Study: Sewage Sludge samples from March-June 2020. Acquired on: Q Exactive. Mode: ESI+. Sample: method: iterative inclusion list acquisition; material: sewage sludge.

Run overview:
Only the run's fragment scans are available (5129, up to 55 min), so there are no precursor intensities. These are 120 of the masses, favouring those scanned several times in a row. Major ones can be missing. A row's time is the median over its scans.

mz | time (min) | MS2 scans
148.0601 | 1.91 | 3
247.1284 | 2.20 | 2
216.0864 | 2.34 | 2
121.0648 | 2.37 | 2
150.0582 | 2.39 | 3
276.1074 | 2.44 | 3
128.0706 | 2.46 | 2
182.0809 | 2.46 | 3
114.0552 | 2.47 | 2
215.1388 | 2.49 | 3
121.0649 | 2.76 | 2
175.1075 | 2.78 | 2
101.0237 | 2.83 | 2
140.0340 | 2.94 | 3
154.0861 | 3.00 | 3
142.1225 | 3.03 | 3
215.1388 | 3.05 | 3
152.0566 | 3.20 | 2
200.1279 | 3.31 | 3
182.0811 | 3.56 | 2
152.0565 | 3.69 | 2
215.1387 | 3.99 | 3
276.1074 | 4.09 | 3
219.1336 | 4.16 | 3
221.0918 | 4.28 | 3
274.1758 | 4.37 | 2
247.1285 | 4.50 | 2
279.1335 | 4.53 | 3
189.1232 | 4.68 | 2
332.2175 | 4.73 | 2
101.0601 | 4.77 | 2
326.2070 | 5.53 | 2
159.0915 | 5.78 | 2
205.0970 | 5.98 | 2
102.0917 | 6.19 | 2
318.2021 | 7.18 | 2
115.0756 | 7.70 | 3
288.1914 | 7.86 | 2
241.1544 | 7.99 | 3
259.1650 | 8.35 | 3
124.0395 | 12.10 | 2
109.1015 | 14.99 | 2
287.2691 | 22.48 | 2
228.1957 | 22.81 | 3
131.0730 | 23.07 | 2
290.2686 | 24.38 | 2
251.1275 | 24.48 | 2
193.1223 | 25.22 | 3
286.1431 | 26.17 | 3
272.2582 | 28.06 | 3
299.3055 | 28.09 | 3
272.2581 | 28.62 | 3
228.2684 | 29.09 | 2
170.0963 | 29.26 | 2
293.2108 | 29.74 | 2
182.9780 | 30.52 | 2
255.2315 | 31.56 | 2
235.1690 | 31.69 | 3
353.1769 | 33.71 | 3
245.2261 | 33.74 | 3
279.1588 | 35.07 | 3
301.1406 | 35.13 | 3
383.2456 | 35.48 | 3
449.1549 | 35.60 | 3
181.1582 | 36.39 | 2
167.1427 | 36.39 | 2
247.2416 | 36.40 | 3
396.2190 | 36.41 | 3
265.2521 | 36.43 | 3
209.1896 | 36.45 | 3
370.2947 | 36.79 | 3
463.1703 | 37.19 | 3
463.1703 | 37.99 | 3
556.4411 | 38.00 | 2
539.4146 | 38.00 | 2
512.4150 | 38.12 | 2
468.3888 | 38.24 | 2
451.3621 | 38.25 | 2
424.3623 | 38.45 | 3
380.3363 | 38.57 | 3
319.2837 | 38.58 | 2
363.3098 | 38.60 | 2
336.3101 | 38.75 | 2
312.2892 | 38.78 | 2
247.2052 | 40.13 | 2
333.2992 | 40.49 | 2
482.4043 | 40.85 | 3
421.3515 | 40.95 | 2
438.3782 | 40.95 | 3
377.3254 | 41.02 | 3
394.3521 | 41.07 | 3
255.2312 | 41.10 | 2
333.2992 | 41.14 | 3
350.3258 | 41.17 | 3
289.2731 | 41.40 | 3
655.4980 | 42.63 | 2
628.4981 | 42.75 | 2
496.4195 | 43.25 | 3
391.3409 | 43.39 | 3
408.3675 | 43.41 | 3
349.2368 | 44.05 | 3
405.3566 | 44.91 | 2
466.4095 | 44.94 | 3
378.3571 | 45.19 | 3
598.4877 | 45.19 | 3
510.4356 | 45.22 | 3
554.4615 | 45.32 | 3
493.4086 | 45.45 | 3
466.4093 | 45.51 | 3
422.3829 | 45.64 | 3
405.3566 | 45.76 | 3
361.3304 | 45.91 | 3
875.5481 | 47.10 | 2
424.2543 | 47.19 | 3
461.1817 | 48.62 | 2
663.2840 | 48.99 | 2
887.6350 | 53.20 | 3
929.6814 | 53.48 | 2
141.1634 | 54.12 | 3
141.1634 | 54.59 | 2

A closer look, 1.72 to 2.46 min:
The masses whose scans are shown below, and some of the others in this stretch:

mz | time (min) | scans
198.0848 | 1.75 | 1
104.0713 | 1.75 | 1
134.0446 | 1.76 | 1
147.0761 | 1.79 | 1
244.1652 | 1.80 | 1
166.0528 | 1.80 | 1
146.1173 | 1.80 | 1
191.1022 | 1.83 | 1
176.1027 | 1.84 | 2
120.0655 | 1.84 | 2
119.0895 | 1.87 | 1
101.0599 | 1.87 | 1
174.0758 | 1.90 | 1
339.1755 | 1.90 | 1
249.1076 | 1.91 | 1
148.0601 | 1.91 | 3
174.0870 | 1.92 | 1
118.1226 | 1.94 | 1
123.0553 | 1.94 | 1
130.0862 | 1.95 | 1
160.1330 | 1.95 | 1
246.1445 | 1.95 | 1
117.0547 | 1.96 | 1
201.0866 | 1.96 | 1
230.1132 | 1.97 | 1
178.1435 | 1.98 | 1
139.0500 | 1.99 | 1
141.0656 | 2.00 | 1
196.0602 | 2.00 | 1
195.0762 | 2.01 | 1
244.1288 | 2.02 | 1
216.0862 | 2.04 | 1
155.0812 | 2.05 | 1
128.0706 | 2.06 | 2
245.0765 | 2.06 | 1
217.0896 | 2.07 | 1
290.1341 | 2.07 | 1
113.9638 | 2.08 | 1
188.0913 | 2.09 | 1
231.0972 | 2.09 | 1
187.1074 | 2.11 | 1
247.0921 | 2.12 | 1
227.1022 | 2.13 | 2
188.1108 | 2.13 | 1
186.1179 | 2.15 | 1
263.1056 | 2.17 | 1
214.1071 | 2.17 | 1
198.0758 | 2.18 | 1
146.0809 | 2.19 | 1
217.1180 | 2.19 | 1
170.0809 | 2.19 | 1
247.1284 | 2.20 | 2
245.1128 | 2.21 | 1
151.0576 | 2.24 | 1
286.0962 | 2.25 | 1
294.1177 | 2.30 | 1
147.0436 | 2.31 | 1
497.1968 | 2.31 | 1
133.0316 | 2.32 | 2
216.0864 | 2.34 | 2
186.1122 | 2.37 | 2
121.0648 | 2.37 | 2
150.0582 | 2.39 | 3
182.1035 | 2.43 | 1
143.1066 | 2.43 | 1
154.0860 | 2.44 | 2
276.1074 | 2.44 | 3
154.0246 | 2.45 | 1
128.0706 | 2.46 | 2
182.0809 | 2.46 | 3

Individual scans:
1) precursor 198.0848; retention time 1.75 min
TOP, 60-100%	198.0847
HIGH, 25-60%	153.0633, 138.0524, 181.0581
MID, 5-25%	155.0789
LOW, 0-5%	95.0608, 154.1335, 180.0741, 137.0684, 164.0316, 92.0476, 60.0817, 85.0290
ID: Citrulline, C6H13N3O3, [M+Na]+, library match (level 2). SMILES N=C(O)NCCCC(N)C(=O)O.
Peak formulas, by exact mass:
- m/z 92.0476 C4H7NNa+
- m/z 137.0684 C5H10N2NaO+ (loss of CH3NO2)
- m/z 138.0524 C5H9NNaO2+ (loss of CH4N2O)
- m/z 153.0633 C5H10N2NaO2+ (loss of CH3NO)
- m/z 155.0789 C5H12N2NaO2+ (loss of HNCO)
- m/z 180.0741 C6H11N3NaO2+ (loss of H2O)
- m/z 181.0581 C6H10N2NaO3+ (loss of NH3)
- m/z 198.0847 precursor

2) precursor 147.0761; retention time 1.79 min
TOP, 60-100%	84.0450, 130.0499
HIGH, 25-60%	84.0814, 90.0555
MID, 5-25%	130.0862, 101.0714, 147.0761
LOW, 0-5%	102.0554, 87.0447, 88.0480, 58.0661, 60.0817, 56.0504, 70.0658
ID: Putatively Glutamine (C5H10N2O3, [M+H]+): N=C(O)CCC(N)C(=O)O.
Peak formulas, by exact mass:
- m/z 56.0504 C3H6N+ (loss of C2H5NO3)
- m/z 84.0450 C4H6NO+ (loss of CH5NO2)
- m/z 101.0714 C4H9N2O+ (loss of CH2O2)
- m/z 102.0554 C4H8NO2+ (loss of CH3NO)
- m/z 130.0499 C5H8NO3+ (loss of NH3)
- m/z 147.0761 precursor

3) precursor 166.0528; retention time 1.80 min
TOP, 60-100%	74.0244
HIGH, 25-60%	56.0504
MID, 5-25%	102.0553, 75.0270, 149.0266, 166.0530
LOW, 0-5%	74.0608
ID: Neutral formula C5H11NO3S ([M+H]+); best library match Methionine sulfoxide, SMILES CS(=O)CCC(N)C(=O)O.
Peak formulas, by exact mass:
- m/z 56.0504 C3H6N+
- m/z 74.0244 C2H4NO2+ (loss of C3H8OS)
- m/z 74.0608 C3H8NO+ (loss of C2H4O2S)
- m/z 102.0553 C4H8NO2+ (*CCC(N)C(=O)O)
- m/z 149.0266 C5H9O3S+ (loss of NH3)
- m/z 166.0530 precursor

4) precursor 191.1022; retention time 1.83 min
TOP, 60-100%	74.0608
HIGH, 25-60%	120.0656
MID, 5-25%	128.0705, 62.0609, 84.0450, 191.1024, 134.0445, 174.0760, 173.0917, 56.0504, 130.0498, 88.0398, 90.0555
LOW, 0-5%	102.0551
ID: C7H15N2O4+; most likely C7H14N2O4 as [M+H]+. No structure assigned.
Peak formulas, by exact mass:
- m/z 56.0504 C3H6N+
- m/z 62.0609 C2H8NO+
- m/z 74.0608 C3H8NO+
- m/z 84.0450 C4H6NO+
- m/z 88.0398 C3H6NO2+
- m/z 90.0555 C3H8NO2+
- m/z 102.0551 C4H8NO2+ (loss of C3H7NO2)
- m/z 120.0656 C4H10NO3+ (loss of C3H5NO)
- m/z 128.0705 C6H10NO2+ (loss of CH5NO2)
- m/z 130.0498 C5H8NO3+ (loss of C2H7NO)
- m/z 134.0445 C4H8NO4+ (loss of C3H7N)
- m/z 173.0917 C7H13N2O3+ (loss of H2O)
- m/z 174.0760 C7H12NO4+ (loss of NH3)
- m/z 191.1024 precursor

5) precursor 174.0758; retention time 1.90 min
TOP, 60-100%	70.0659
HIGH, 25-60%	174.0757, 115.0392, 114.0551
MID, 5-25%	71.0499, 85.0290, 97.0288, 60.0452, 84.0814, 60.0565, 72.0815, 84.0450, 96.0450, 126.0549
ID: Appears at about the same time as scan 4, and the two masses fit one molecule, C7H14N2O4, as [M+H]+ there and [M+H-NH3]+ here. That would make the ion C7H12NO4+.
Peak formulas, by exact mass:
- m/z 60.0452 C2H6NO+
- m/z 70.0659 C4H8N+
- m/z 71.0499 C4H7O+
- m/z 72.0815 C4H10N+
- m/z 84.0450 C4H6NO+ (loss of C3H6O3)
- m/z 84.0814 C5H10N+ (loss of C2H2O4)
- m/z 85.0290 C4H5O2+ (loss of C3H7NO2)
- m/z 96.0450 C5H6NO+ (loss of C2H6O3)
- m/z 97.0288 C5H5O2+ (loss of C2H7NO2)
- m/z 114.0551 C5H8NO2+ (loss of C2H4O2)
- m/z 115.0392 C5H7O3+ (loss of C2H5NO)
- m/z 126.0549 C6H8NO2+ (loss of CH4O2)
- m/z 174.0757 precursor

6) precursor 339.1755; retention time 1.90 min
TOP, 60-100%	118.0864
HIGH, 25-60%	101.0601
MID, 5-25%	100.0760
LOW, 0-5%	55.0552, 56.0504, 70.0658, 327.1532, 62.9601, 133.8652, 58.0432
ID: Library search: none. Tentative formulas, best first: C13H27N2O8+ 0.82. Under C13H27N2O8+: assigned product ions: 118.0864 C5H12NO2+, 101.0601 C5H9O2+, 100.0760 C5H10NO+, 70.0658 C4H8N+, 56.0504 C3H6N+, 55.0552 C4H7+.

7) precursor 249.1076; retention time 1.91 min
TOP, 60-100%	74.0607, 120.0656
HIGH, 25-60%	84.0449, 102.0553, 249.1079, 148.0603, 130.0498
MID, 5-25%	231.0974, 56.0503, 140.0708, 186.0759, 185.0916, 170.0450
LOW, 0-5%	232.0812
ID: [M+H]+ of C9H16N2O6, probably gamma-glutamylthreonine, CC(O)C(NC(=O)CCC(N)C(=O)O)C(=O)O.
Peak formulas, by exact mass:
- m/z 56.0503 C3H6N+
- m/z 74.0607 C3H8NO+
- m/z 84.0449 C4H6NO+
- m/z 102.0553 C4H8NO2+ (*CCC(N)C(=O)O)
- m/z 120.0656 C4H10NO3+ (*NC(C(=O)O)C(C)O)
- m/z 130.0498 C5H8NO3+ (*C(=O)CCC(N)C(=O)O)
- m/z 140.0708 C7H10NO2+
- m/z 148.0603 C5H10NO4+ (*C(=O)NC(C(=O)O)C(C)O)
- m/z 170.0450 C7H8NO4+
- m/z 185.0916 C8H13N2O3+ (loss of CH2O2 + H2O)
- m/z 186.0759 C8H12NO4+ (loss of CH5NO2)
- m/z 231.0974 C9H15N2O5+ (loss of H2O)
- m/z 249.1079 precursor
Structure candidates for C9H16N2O6 [M+H]+, most likely first:
- gamma-glutamylthreonine, CC(O)C(NC(=O)CCC(N)C(=O)O)C(=O)O, p=0.76
- other, p=0.24

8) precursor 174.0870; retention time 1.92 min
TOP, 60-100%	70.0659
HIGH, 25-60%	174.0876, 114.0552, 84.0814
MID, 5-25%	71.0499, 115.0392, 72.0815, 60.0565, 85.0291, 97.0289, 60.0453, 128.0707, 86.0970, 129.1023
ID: Tentative composition C6H12N3O3+.
Peak formulas, by exact mass:
- m/z 60.0453 C2H6NO+
- m/z 70.0659 C4H8N+
- m/z 71.0499 C4H7O+
- m/z 72.0815 C4H10N+
- m/z 84.0814 C5H10N+ (loss of CH2N2O3)
- m/z 85.0291 C4H5O2+ (loss of C2H7N3O)
- m/z 86.0970 C5H12N+ (loss of CN2O3)
- m/z 97.0289 C5H5O2+ (loss of CH7N3O)
- m/z 114.0552 C5H8NO2+ (loss of CH4N2O)
- m/z 115.0392 C5H7O3+ (loss of CH5N3)
- m/z 174.0876 precursor
Structure candidates for C6H11N3O3 [M+H]+, most likely first:
- 2-oxoarginine, N=C(N)NCCCC(=O)C(=O)O, p=0.39
- other, p=0.61

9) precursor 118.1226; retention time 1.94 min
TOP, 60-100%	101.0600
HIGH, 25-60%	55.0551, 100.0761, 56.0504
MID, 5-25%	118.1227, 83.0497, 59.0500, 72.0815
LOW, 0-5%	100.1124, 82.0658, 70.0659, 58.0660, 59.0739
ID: C6H16NO+; most likely C6H15NO as [M+H]+. No structure assigned. Much of the strong signal is not assigned to this ion.

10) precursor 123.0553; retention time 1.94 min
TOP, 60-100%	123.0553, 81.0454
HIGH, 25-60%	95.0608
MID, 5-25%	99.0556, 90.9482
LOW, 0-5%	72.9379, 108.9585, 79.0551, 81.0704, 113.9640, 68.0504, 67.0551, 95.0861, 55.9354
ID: [M+H-H2O]+ of C6H8N2O2, probably imidazole propionate, O=C(O)CCc1c[nH]cn1.
Peak formulas, by exact mass:
- m/z 81.0454 C4H5N2+ (loss of C2H2O)
- m/z 95.0608 C5H7N2+ (loss of CO)
- m/z 123.0553 precursor
Structure candidates for C6H8N2O2 [M+H-H2O]+, most likely first:
- imidazole propionate, O=C(O)CCc1c[nH]cn1, p=0.80
- other, p=0.20

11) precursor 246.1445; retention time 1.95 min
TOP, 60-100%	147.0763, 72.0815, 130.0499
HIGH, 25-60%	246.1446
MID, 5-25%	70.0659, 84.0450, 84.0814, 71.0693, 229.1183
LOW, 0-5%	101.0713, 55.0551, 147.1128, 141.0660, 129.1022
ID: Tentatively H-Val-Gln-OH, CC(C)C(N)C(=O)NC(CCC(N)=O)C(=O)O or a related isomer (C10H19N3O4, [M+H]+).
Peak formulas, by exact mass:
- m/z 55.0551 C4H7+
- m/z 70.0659 C4H8N+
- m/z 72.0815 C4H10N+
- m/z 84.0450 C4H6NO+
- m/z 84.0814 C5H10N+
- m/z 101.0713 C4H9N2O+
- m/z 130.0499 C5H8NO3+
- m/z 147.0763 C5H11N2O3+ (loss of C5H9NO)
- m/z 229.1183 C10H17N2O4+ (loss of NH3)
- m/z 246.1446 precursor

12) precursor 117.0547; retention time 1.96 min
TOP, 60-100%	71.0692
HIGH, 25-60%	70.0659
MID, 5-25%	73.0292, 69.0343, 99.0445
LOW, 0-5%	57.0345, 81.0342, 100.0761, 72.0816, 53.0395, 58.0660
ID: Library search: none. Formula: undetermined. Small ions: 99.0445 C5H7O2+, 73.0292 C3H5O2+.

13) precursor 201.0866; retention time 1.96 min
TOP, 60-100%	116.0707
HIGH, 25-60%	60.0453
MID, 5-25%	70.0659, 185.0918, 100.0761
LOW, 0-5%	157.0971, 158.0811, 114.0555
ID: The ion is C8H13N2O4+.
Peak formulas, by exact mass:
- m/z 60.0453 C2H6NO+
- m/z 70.0659 C4H8N+
- m/z 100.0761 C5H10NO+
- m/z 116.0707 C5H10NO2+ (loss of C3H3NO2)
Structure candidates for C8H12N2O4 [M+H]+, most likely first:
- 1-(acetylcarbamoyl)pyrrolidine-2-carboxylic acid, CC(=O)NC(=O)N1CCCC1C(=O)O, p=0.17
- other, p=0.83

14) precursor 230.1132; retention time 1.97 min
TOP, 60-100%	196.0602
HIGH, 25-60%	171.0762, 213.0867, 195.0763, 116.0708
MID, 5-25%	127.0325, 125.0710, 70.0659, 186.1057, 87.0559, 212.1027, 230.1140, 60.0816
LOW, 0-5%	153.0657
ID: The ion is C9H16N3O4+.
Peak formulas, by exact mass:
- m/z 60.0816 C3H10N+
- m/z 70.0659 C4H8N+
- m/z 87.0559 C3H7N2O+
- m/z 116.0708 C5H10NO2+
- m/z 125.0710 C6H9N2O+
- m/z 171.0762 C7H11N2O3+ (loss of C2H5NO)
- m/z 195.0763 C9H11N2O3+ (loss of H2O + NH3)
- m/z 212.1027 C9H14N3O3+ (loss of H2O)
- m/z 213.0867 C9H13N2O4+ (loss of NH3)
- m/z 230.1140 precursor

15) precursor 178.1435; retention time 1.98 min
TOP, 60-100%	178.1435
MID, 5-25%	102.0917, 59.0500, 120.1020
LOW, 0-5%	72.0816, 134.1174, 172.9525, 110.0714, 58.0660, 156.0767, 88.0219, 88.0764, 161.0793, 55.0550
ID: The ion is C8H20NO3+. Likely class: Organonitrogen compounds.
Peak formulas, by exact mass:
- m/z 55.0550 C4H7+
- m/z 58.0660 C3H8N+
- m/z 59.0500 C3H7O+
- m/z 72.0816 C4H10N+
- m/z 88.0764 C4H10NO+ (loss of C4H10O2)
- m/z 102.0917 C5H12NO+ (loss of C3H8O2)
- m/z 120.1020 C5H14NO2+ (loss of C3H6O)
- m/z 134.1174 C6H16NO2+ (loss of C2H4O)
- m/z 178.1435 precursor
Structure candidates for C8H20NO3 [M]+, most likely first:
- bis(2-hydroxyethyl)-(3-hydroxypropyl)-methylazanium, C[N+](CCO)(CCO)CCCO, p=0.46
- bis(2-hydroxyethyl)-(2-methoxyethyl)-methylazanium, COCC[N+](C)(CCO)CCO, p=0.19
- other, p=0.35

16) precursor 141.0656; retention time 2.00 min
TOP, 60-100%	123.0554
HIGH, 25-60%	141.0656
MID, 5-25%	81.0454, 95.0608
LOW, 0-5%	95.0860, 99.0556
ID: Elutes with scan 10, and the two masses fit one molecule, C6H8N2O2, as [M+H-H2O]+ there and [M+H]+ here. Tentatively imidazole propionate, O=C(O)CCc1c[nH]cn1 (C6H8N2O2, [M+H]+). Likely class: Azoles.
Peak formulas, by exact mass:
- m/z 81.0454 C4H5N2+ (loss of C2H4O2)
- m/z 95.0608 C5H7N2+ (loss of CH2O2)
- m/z 123.0554 C6H7N2O+ (loss of H2O)
- m/z 141.0656 precursor
Structure candidates for C6H8N2O2 [M+H]+, most likely first:
- imidazole propionate, O=C(O)CCc1c[nH]cn1, p=0.53
- 2-(1,2-dihydropyrazin-2-yl)acetic acid, O=C(O)CC1C=NC=CN1, p=0.05
- other, p=0.42

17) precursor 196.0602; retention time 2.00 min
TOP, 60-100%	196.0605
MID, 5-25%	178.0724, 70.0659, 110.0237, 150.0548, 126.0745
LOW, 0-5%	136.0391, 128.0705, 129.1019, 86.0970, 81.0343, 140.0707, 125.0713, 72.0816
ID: The ion is C9H10NO4+. Possibly formed in the source.

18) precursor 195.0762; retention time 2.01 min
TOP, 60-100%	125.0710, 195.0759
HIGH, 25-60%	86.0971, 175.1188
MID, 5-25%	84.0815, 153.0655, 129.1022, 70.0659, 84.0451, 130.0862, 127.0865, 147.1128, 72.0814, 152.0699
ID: Tentative composition C9H11N2O3+. Possibly formed in the source.
Peak formulas, by exact mass:
- m/z 70.0659 C4H8N+
- m/z 84.0451 C4H6NO+
- m/z 125.0710 C6H9N2O+ (loss of C3H2O2)
- m/z 153.0655 C7H9N2O2+ (loss of C2H2O)
- m/z 195.0759 precursor

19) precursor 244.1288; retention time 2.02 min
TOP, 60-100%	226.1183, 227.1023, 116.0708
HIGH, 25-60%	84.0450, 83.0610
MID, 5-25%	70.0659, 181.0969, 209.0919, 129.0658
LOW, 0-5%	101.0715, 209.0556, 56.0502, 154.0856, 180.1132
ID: Tentatively glutaminylproline, NC(=O)CCC(N)C(=O)N1CCCC1C(=O)O or a related isomer (C10H17N3O4, [M+H]+).
Peak formulas, by exact mass:
- m/z 70.0659 C4H8N+
- m/z 83.0610 C4H7N2+
- m/z 84.0450 C4H6NO+
- m/z 101.0715 C4H9N2O+
- m/z 116.0708 C5H10NO2+
- m/z 129.0658 C5H9N2O2+
- m/z 181.0969 C9H13N2O2+ (loss of CH5NO2)
- m/z 209.0919 C10H13N2O3+ (loss of H2O + NH3)
- m/z 226.1183 C10H16N3O3+ (loss of H2O)
- m/z 227.1023 C10H15N2O4+ (loss of NH3)

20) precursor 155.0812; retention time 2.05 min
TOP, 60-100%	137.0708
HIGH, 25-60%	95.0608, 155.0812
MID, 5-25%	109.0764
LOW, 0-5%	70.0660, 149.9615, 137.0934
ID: C7H11N2O2+; most likely C7H10N2O2 as [M+H]+. No structure assigned.
Peak formulas, by exact mass:
- m/z 95.0608 C5H7N2+ (loss of C2H4O2)
- m/z 109.0764 C6H9N2+ (loss of CH2O2)
- m/z 137.0708 C7H9N2O+ (loss of H2O)
- m/z 155.0812 precursor

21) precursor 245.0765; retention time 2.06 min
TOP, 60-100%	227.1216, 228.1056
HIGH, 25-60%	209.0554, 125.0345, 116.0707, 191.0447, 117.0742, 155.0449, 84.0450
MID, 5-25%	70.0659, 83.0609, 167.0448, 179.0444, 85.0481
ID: The ion is C9H13N2O6+.
Peak formulas, by exact mass:
- m/z 70.0659 C4H8N+
- m/z 83.0609 C4H7N2+
- m/z 84.0450 C4H6NO+
- m/z 116.0707 C5H10NO2+
- m/z 125.0345 C5H5N2O2+
- m/z 155.0449 C6H7N2O3+ (loss of C3H6O3)
- m/z 167.0448 C7H7N2O3+ (loss of C2H6O3)
- m/z 191.0447 C9H7N2O3+ (loss of 3 H2O)
- m/z 209.0554 C9H9N2O4+ (loss of 2 H2O)

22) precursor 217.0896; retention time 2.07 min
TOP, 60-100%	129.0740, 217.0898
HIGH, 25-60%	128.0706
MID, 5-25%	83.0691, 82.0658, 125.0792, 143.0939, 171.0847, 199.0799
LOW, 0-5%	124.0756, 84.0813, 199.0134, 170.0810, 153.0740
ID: The ion is C9H14NO5+. What was isolated is the M+1 isotope of that ion.

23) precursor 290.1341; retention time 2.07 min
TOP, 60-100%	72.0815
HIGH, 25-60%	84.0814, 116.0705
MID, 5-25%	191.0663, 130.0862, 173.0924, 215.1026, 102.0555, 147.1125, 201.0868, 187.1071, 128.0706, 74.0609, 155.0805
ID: Tentatively Val-Asp-Gly, CC(C)C(N)C(=O)NC(CC(=O)O)C(=O)NCC(=O)O or a related isomer (C11H19N3O6, [M+H]+).
Peak formulas, by exact mass:
- m/z 72.0815 C4H10N+
- m/z 74.0609 C3H8NO+
- m/z 84.0814 C5H10N+
- m/z 102.0555 C4H8NO2+
- m/z 116.0705 C5H10NO2+
- m/z 128.0706 C6H10NO2+
- m/z 130.0862 C6H12NO2+
- m/z 147.1125 C6H15N2O2+
- m/z 173.0924 C7H13N2O3+
- m/z 191.0663 C6H11N2O5+ (loss of C5H9NO)
- m/z 201.0868 C8H13N2O4+ (loss of C3H7NO2)
- m/z 215.1026 C9H15N2O4+ (loss of C2H5NO2)

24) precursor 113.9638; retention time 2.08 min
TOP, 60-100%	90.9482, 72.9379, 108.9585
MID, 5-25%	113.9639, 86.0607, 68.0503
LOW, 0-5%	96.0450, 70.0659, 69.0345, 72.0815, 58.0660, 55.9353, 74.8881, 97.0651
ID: Likely iron adduct ion: FeC2H4NO+.

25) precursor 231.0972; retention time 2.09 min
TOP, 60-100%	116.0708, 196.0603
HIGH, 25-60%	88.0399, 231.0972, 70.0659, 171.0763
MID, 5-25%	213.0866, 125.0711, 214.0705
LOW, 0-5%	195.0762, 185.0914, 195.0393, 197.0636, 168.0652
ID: [M+H]+ of C9H14N2O5; probably Aspartyl-proline, NC(CC(=O)O)C(=O)N1CCCC1C(=O)O or a near isomer.
Peak formulas, by exact mass:
- m/z 70.0659 C4H8N+
- m/z 88.0399 C3H6NO2+
- m/z 116.0708 C5H10NO2+
- m/z 125.0711 C6H9N2O+
- m/z 171.0763 C7H11N2O3+ (loss of C2H4O2)
- m/z 195.0762 C9H11N2O3+ (loss of 2 H2O)
- m/z 196.0603 C9H10NO4+ (loss of H2O + NH3)
- m/z 231.0972 precursor

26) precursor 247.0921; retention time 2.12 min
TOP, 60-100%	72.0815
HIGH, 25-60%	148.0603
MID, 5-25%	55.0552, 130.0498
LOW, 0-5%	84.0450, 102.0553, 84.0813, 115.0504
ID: Tentative composition C9H15N2O6+. This spectrum alone may not be enough to confirm it.
Peak formulas, by exact mass:
- m/z 55.0552 C4H7+
- m/z 72.0815 C4H10N+
- m/z 130.0498 C5H8NO3+
- m/z 148.0603 C5H10NO4+ (loss of C4H5NO2)
Structure candidates for C9H14N2O6 [M+H]+, most likely first:
- 5,6-Dihydrouridine, O=C1CCN(C2OC(CO)C(O)C2O)C(=O)N1, p=0.41
- other, p=0.59

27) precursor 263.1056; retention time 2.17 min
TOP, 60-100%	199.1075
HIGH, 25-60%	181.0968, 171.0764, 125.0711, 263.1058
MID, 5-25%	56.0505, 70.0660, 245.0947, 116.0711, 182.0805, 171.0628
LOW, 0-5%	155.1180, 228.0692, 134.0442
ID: C10H19N2O4S+; most likely C10H18N2O4S as [M+H]+. No structure assigned.
Peak formulas, by exact mass:
- m/z 56.0505 C3H6N+
- m/z 70.0660 C4H8N+
- m/z 116.0711 C5H10NO2+
- m/z 125.0711 C6H9N2O+
- m/z 134.0442 C4H8NO4+
- m/z 155.1180 C8H15N2O+
- m/z 171.0764 C7H11N2O3+ (loss of C3H8OS)
- m/z 181.0968 C9H13N2O2+
- m/z 199.1075 C9H15N2O3+ (loss of CH4OS)
- m/z 228.0692 C10H14NO3S+ (loss of H2O + NH3)
- m/z 263.1058 precursor
Structure candidates for C10H18N2O4S [M+H]+, most likely first:
- CS(=O)CCC(N)C(=O)N1CCCC1C(=O)O (in silico), p=0.15
- other, p=0.85

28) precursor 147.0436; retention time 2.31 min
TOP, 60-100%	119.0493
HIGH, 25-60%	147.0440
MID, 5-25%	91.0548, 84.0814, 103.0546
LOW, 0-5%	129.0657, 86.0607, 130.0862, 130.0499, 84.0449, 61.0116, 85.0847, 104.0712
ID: The ion is C9H7O2+. Possibly formed in the source.
Peak formulas, by exact mass:
- m/z 91.0548 C7H7+ (loss of C2O2)
- m/z 103.0546 C8H7+ (loss of CO2)
- m/z 119.0493 C8H7O+ (loss of CO)
- m/z 147.0440 precursor

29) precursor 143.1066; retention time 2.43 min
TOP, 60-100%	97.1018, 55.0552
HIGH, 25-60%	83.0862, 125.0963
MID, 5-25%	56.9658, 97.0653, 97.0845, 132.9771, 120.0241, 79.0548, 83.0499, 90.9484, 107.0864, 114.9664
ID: C8H15O2+; most likely C8H14O2 as [M+H]+. No structure assigned. Likely class: Lactones.
Peak formulas, by exact mass:
- m/z 55.0552 C4H7+ (loss of C4H8O2)
- m/z 79.0548 C6H7+
- m/z 83.0499 C5H7O+ (loss of C3H8O)
- m/z 83.0862 C6H11+ (loss of C2H4O2)
- m/z 97.0653 C6H9O+ (loss of C2H6O)
- m/z 97.1018 C7H13+ (loss of CH2O2)
- m/z 107.0864 C8H11+ (loss of 2 H2O)
- m/z 125.0963 C8H13O+ (loss of H2O)
Structure candidates for C8H14O2 [M+H]+, most likely first:
- CCCC1CCCC(=O)O1, p=0.35
- gamma-Octanolactone, CCCCC1CCC(=O)O1, p=0.16
- other, p=0.49

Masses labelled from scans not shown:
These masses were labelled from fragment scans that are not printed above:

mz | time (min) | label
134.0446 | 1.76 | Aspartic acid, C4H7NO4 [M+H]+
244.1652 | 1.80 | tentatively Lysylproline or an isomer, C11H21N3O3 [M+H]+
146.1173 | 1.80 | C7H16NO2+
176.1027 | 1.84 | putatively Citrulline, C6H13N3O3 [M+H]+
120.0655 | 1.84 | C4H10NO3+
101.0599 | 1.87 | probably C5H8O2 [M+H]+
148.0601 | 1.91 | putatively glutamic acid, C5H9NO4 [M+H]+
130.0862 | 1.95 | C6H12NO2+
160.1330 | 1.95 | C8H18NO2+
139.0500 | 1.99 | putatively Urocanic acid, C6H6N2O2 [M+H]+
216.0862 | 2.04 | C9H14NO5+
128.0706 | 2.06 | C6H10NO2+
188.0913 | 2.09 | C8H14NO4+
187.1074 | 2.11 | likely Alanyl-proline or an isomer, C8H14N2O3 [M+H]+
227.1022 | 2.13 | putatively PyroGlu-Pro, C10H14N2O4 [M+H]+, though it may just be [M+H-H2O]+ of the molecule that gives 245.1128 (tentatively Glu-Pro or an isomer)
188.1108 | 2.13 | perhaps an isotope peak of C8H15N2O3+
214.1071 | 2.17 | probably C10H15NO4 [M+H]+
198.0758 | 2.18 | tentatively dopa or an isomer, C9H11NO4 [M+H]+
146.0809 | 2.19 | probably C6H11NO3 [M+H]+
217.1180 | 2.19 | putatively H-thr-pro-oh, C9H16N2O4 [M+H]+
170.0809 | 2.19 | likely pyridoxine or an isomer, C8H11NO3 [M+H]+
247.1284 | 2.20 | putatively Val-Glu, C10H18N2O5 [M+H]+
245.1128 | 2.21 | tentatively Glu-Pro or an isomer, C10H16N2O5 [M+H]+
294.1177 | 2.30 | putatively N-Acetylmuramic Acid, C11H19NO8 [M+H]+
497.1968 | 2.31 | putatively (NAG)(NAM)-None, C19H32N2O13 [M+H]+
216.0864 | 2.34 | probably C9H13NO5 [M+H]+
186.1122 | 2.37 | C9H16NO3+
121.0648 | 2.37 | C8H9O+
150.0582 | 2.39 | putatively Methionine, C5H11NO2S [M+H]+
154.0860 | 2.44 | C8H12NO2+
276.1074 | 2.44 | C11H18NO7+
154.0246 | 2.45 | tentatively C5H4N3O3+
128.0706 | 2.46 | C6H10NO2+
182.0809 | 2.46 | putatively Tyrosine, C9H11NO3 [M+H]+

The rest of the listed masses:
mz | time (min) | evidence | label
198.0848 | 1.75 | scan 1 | putatively Citrulline, C6H13N3O3 [M+Na]+
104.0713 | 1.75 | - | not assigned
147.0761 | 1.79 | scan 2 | putatively Glutamine, C5H10N2O3 [M+H]+
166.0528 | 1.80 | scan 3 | putatively Methionine sulfoxide, C5H11NO3S [M+H]+
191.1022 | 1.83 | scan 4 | probably C7H14N2O4 [M+H]+
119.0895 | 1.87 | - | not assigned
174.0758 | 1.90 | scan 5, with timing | probably [M+H-NH3]+ of the molecule that gives 191.1022 (C7H14N2O4)
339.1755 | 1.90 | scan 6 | not assigned
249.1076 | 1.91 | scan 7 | likely gamma-glutamylthreonine, C9H16N2O6 [M+H]+
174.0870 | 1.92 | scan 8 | tentatively C6H12N3O3+
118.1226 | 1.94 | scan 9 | probably C6H15NO [M+H]+ (the spectrum may be mixed)
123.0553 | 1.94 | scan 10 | likely imidazole propionate, C6H8N2O2 [M+H-H2O]+
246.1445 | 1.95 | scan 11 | tentatively H-Val-Gln-OH or an isomer, C10H19N3O4 [M+H]+
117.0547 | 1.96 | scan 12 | not assigned
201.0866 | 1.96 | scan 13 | C8H13N2O4+
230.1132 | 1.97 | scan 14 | C9H16N3O4+
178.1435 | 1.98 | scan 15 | C8H20NO3+
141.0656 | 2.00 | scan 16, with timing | probably [M+H]+ of the molecule that gives 123.0553 (likely imidazole propionate)
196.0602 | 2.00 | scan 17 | probably C9H10NO4+
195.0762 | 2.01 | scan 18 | tentatively C9H11N2O3+
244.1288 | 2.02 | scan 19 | tentatively glutaminylproline or an isomer, C10H17N3O4 [M+H]+
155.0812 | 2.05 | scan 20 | probably C7H10N2O2 [M+H]+
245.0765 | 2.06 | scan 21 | C9H13N2O6+
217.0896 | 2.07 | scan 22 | perhaps an isotope peak of C9H14NO5+
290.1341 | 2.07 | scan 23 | tentatively Val-Asp-Gly or an isomer, C11H19N3O6 [M+H]+
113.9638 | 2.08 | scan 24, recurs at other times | probably an iron adduct ion (perhaps background, or a peak's tail)
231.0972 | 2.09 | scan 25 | likely Aspartyl-proline or an isomer, C9H14N2O5 [M+H]+
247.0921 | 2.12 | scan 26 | tentatively C9H15N2O6+
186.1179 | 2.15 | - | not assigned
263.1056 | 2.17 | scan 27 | probably C10H18N2O4S [M+H]+
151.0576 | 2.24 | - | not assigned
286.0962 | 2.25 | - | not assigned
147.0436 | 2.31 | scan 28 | C9H7O2+
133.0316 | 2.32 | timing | probably [M+H-NH3]+ of the molecule that gives 150.0582 (putatively Methionine)
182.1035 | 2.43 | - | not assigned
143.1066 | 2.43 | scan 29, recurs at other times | probably C8H14O2 [M+H]+ (perhaps background, or a peak's tail)

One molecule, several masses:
- At 1.83 min, 2 masses probably come from one molecule, C7H14N2O4: 191.1022 [M+H]+ and 174.0758 [M+H-NH3]+.
- At 1.94 min, 2 masses probably come from one molecule, likely imidazole propionate (C6H8N2O2): 123.0553 [M+H-H2O]+ and 141.0656 [M+H]+.
- At 2.39 min, 2 masses probably come from one molecule, putatively Methionine (C5H11NO2S): 150.0582 [M+H]+ and 133.0316 [M+H-NH3]+.